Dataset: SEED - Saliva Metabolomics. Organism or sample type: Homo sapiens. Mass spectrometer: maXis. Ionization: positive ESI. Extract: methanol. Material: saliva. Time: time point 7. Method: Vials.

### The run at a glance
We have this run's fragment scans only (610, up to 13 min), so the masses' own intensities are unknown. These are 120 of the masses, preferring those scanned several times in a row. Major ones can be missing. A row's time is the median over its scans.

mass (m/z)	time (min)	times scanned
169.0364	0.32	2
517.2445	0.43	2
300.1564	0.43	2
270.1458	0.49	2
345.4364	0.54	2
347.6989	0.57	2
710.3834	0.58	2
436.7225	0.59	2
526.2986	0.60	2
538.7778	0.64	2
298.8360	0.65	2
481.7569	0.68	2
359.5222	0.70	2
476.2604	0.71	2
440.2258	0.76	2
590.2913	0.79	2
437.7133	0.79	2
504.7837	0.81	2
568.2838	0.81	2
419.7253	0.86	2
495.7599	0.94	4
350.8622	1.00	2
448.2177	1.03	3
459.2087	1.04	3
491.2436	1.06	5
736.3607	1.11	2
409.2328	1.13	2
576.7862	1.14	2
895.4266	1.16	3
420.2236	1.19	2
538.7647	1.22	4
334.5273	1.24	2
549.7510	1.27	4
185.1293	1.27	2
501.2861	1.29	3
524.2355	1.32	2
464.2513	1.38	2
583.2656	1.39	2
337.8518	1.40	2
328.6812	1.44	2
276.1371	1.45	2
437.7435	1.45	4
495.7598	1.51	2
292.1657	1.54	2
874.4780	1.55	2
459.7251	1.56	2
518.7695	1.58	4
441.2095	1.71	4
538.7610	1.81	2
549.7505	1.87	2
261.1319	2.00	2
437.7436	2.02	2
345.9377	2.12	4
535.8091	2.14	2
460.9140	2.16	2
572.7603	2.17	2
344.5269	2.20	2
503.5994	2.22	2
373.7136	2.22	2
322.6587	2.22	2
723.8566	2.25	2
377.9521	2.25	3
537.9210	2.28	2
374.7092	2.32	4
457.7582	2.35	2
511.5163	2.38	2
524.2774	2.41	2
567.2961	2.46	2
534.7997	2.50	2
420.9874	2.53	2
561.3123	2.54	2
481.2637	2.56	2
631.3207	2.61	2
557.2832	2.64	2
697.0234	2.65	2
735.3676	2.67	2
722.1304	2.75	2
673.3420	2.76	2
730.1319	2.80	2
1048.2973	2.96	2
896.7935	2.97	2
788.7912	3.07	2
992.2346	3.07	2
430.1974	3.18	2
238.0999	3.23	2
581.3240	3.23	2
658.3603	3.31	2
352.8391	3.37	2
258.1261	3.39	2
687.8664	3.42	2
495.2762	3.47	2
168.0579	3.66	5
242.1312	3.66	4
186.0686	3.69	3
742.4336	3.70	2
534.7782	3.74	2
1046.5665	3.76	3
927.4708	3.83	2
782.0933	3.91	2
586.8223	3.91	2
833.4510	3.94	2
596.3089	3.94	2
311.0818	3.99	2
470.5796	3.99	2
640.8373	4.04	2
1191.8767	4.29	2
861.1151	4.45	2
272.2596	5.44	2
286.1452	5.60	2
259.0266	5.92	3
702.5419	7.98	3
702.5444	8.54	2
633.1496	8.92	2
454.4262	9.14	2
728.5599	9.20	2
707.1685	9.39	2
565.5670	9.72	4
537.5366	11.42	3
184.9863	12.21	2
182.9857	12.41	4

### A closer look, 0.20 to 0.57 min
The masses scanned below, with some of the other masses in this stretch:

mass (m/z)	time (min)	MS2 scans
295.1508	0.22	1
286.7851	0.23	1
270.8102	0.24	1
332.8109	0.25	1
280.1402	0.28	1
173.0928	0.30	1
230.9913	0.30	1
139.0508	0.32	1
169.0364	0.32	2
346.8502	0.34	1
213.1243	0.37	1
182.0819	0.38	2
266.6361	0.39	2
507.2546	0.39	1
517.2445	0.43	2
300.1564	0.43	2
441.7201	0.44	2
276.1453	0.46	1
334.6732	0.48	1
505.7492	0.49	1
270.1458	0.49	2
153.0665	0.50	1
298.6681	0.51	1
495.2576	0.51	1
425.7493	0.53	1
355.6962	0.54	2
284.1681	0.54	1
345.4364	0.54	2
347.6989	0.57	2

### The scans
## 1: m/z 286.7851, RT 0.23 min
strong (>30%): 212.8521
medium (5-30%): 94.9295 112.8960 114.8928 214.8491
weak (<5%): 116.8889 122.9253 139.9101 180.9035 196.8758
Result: Reads as inorganic or metal-containing ion. Confidence 0.80.

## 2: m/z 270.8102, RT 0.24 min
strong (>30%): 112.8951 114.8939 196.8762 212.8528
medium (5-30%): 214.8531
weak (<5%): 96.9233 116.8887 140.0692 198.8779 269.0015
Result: Reads as inorganic or metal-containing ion. Confidence 0.80.

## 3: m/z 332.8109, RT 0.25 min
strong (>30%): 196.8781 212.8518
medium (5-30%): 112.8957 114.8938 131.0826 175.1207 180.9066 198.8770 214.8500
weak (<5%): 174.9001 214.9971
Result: Reads as inorganic or metal-containing ion. Confidence 0.80.

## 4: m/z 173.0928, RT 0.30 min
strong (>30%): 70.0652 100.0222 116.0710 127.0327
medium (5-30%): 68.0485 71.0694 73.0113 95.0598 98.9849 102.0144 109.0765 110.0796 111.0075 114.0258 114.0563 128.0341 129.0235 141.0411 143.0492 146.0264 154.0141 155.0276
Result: Tentatively Glycyl-L-proline, NCC(=O)N1CCCC1C(=O)O or a related isomer (C7H12N2O3, [M+H]+). Confidence 0.53. Class: Carboxylic acids and derivatives.
Chance of each structure for C7H12N2O3 [M+H]+: 0.47 Glycyl-L-proline, NCC(=O)N1CCCC1C(=O)O; 0.53 none of these
Peaks: 116.0710 = C5H10NO2+ loss of C2H3NO; 114.0563 = C5H8NO2+ loss of C2H5NO; 109.0765 = C6H9N2+ loss of CH2O2 + H2O; 95.0598 = C5H7N2+ loss of C2H6O3; 70.0652 = C4H8N+

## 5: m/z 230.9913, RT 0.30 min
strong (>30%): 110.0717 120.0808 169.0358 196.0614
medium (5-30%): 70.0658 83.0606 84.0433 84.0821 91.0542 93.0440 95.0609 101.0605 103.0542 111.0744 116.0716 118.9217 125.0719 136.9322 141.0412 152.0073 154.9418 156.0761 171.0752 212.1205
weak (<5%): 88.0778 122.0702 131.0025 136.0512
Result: Unassigned.

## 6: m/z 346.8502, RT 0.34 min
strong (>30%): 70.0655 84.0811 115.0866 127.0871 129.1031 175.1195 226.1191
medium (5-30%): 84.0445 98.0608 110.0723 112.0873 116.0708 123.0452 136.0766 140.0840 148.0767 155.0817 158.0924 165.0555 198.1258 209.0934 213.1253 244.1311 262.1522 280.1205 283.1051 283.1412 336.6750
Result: By mass alone: 136.0766 C8H10NO+, 129.1031 C6H13N2O+, 123.0452 C7H7O2+, 116.0708 C5H10NO2+, 115.0866 C5H11N2O+, 98.0608 C5H8NO+, 84.0811 C5H10N+, 84.0445 C4H6NO+, 70.0655 C4H8N+. Commonly read as 136.0766 (tyrosine immonium), 84.0811 (lysine or pipecolate immonium), 84.0445 (glutamate or glutamine fragment), though other structures fit.

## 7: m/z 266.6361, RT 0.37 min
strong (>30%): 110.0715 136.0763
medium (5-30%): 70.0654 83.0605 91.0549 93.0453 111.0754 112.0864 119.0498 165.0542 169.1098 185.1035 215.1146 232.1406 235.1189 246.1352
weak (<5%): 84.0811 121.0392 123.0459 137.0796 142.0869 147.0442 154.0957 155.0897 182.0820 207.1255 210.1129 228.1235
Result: Unknown.

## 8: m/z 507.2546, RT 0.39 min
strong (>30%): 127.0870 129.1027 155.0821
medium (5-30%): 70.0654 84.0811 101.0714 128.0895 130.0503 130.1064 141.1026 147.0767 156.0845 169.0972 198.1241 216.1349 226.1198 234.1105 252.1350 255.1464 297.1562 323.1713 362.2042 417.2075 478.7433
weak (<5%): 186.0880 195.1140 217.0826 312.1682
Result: By mass alone: 147.0767 C5H11N2O3+, 130.0503 C5H8NO3+, 101.0714 C4H9N2O+, 84.0811 C5H10N+, 70.0654 C4H8N+. Commonly read as 70.0654 (proline immonium), though other structures fit.

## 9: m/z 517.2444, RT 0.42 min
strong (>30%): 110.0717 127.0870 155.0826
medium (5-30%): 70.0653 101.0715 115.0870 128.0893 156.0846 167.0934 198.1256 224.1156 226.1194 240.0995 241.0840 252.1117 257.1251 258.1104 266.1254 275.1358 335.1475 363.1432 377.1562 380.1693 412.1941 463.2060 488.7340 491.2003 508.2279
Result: By mass alone: 115.0870 C5H11N2O+, 101.0715 C4H9N2O+, 70.0653 C4H8N+. Commonly read as 70.0653 (proline immonium), though other structures fit.

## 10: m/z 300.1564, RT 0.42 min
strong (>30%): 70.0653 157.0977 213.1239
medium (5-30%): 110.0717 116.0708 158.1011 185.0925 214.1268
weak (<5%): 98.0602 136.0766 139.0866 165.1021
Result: Likely Ser-Pro-Pro, NC(CO)C(=O)N1CCCC1C(=O)N1CCCC1C(=O)O or a close isomer (C13H21N3O5, [M+H]+). Confidence 0.77.
Peaks: 213.1239 = C10H17N2O3+ loss of C3H5NO2; 185.0925 = C8H13N2O3+; 157.0977 = C7H13N2O2+; 116.0708 = C5H10NO2+; 110.0717 = C5H8N3+; 70.0653 = C4H8N+

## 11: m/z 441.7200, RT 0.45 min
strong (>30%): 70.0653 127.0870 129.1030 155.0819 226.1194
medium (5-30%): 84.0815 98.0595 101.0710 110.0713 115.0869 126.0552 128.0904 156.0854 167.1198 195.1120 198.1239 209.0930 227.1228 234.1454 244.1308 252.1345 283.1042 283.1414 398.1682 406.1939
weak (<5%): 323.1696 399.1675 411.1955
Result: By mass alone: 115.0869 C5H11N2O+, 101.0710 C4H9N2O+, 84.0815 C5H10N+, 70.0653 C4H8N+. Commonly read as 70.0653 (proline immonium), though other structures fit.

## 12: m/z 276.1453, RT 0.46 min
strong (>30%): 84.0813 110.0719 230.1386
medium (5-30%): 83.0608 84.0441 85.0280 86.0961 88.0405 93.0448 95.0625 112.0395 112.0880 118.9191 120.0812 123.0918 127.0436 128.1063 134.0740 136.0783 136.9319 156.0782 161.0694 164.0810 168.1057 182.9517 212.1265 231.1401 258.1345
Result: Ion formula probably C12H22NO6+. A better scan would help confirm this. Confidence 0.77.
Peaks: 258.1345 = C12H20NO5+ loss of H2O; 230.1386 = C11H20NO4+ loss of CH2O2; 120.0812 = C8H10N+; 112.0395 = C5H6NO2+; 88.0405 = C3H6NO2+; 86.0961 = C5H12N+; 85.0280 = C4H5O2+; 84.0813 = C5H10N+; 84.0441 = C4H6NO+

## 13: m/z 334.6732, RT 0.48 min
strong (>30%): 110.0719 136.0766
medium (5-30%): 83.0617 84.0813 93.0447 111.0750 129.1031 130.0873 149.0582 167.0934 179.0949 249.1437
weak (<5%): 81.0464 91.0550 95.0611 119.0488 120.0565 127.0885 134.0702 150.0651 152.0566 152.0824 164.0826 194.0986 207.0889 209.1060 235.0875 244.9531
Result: By mass alone: 130.0873 C6H12NO2+, 93.0447 C5H5N2+, 84.0813 C5H10N+, 83.0617 C4H7N2+.

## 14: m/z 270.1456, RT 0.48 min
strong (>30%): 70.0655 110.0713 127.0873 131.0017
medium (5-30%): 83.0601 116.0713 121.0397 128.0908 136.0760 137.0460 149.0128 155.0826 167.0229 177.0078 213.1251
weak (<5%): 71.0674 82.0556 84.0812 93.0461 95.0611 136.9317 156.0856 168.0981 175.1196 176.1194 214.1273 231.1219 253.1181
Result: Likely Gly-Pro-Pro, NCC(=O)N1CCCC1C(=O)N1CCCC1C(=O)O or a close isomer (C12H19N3O4, [M+H]+). Confidence 0.74.
Peaks: 253.1181 = C12H17N2O4+ loss of NH3; 213.1251 = C10H17N2O3+ loss of C2H3NO; 136.0760 = C8H10NO+; 121.0397 = C6H5N2O+; 116.0713 = C5H10NO2+; 110.0713 = C5H8N3+; 93.0461 = C5H5N2+; 84.0812 = C5H10N+; 83.0601 = C4H7N2+; 70.0655 = C4H8N+

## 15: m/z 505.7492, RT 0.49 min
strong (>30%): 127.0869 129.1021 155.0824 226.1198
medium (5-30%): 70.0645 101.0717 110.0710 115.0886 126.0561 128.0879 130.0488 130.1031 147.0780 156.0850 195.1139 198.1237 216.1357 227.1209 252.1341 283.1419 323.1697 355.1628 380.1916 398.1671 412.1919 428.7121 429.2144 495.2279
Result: By mass alone: 126.0561 C6H8NO2+, 101.0717 C4H9N2O+, 70.0645 C4H8N+. Commonly read as 70.0645 (proline immonium), though other structures fit.

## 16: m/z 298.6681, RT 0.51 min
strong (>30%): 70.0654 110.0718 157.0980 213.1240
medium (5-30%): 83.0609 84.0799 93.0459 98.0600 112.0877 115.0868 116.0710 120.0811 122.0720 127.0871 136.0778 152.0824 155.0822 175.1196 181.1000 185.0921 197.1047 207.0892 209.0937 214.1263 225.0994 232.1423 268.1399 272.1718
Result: By mass alone: 83.0609 C4H7N2+, 70.0654 C4H8N+. Commonly read as 70.0654 (proline immonium), though other structures fit.

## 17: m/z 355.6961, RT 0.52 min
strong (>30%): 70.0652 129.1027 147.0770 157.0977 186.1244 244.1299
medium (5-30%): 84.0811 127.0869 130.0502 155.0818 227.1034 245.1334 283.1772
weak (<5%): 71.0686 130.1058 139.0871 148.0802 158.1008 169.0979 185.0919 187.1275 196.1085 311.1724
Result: By mass alone: 130.0502 C5H8NO3+, 84.0811 C5H10N+, 70.0652 C4H8N+. Commonly read as 70.0652 (proline immonium), though other structures fit.

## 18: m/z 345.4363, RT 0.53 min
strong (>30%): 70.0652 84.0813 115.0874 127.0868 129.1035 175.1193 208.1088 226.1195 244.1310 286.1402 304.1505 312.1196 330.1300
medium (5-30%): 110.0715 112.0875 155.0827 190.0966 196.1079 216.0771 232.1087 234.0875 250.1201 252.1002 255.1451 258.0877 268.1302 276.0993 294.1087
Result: By mass alone: 129.1035 C6H13N2O+, 115.0874 C5H11N2O+, 84.0813 C5H10N+, 70.0652 C4H8N+. Commonly read as 84.0813 (lysine or pipecolate immonium), 70.0652 (proline immonium), though other structures fit.

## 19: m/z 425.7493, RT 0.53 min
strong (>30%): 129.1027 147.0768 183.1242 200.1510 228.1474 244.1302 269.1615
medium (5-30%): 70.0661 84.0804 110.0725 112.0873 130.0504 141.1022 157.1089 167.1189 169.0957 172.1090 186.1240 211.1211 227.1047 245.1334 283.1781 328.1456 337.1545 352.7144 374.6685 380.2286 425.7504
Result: By mass alone: 147.0768 C5H11N2O3+, 130.0504 C5H8NO3+, 84.0804 C5H10N+, 70.0661 C4H8N+. Commonly read as 70.0661 (proline immonium), though other structures fit.

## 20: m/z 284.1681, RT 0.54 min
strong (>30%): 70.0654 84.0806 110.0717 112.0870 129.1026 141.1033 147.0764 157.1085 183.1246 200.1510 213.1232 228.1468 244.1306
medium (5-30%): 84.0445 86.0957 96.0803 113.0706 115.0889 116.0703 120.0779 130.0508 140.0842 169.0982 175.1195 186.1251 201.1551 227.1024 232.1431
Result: By mass alone: 157.1085 C6H13N4O+, 147.0764 C5H11N2O3+, 116.0703 C5H10NO2+, 86.0957 C5H12N+, 84.0806 C5H10N+, 84.0445 C4H6NO+, 70.0654 C4H8N+. Commonly read as 84.0806 (lysine or pipecolate immonium), 70.0654 (proline immonium), though other structures fit.

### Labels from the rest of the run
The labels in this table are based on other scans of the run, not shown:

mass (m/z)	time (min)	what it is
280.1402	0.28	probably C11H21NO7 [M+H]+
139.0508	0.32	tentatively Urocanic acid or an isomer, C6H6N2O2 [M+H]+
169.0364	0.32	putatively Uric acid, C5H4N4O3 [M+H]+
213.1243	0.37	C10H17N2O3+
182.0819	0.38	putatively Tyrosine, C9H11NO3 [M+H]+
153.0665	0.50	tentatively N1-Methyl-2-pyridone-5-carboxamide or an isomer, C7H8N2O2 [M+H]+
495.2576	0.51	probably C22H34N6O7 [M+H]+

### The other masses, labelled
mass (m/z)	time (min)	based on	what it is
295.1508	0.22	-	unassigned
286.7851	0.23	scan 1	probably an inorganic or metal-containing ion
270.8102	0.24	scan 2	probably an inorganic or metal-containing ion
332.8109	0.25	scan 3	probably an inorganic or metal-containing ion
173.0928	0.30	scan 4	tentatively Glycyl-L-proline or an isomer, C7H12N2O3 [M+H]+
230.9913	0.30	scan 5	unassigned
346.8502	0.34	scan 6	unassigned
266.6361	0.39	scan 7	unassigned
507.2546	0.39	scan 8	unassigned
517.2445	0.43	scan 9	unassigned
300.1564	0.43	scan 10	likely Ser-Pro-Pro or an isomer, C13H21N3O5 [M+H]+
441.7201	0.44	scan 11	unassigned
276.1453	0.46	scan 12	tentatively C12H22NO6+
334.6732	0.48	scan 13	unassigned
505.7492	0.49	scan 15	unassigned
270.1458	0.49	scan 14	likely Gly-Pro-Pro or an isomer, C12H19N3O4 [M+H]+
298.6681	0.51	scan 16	unassigned
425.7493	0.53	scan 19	unassigned
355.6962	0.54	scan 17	unassigned
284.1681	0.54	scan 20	unassigned
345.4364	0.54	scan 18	unassigned
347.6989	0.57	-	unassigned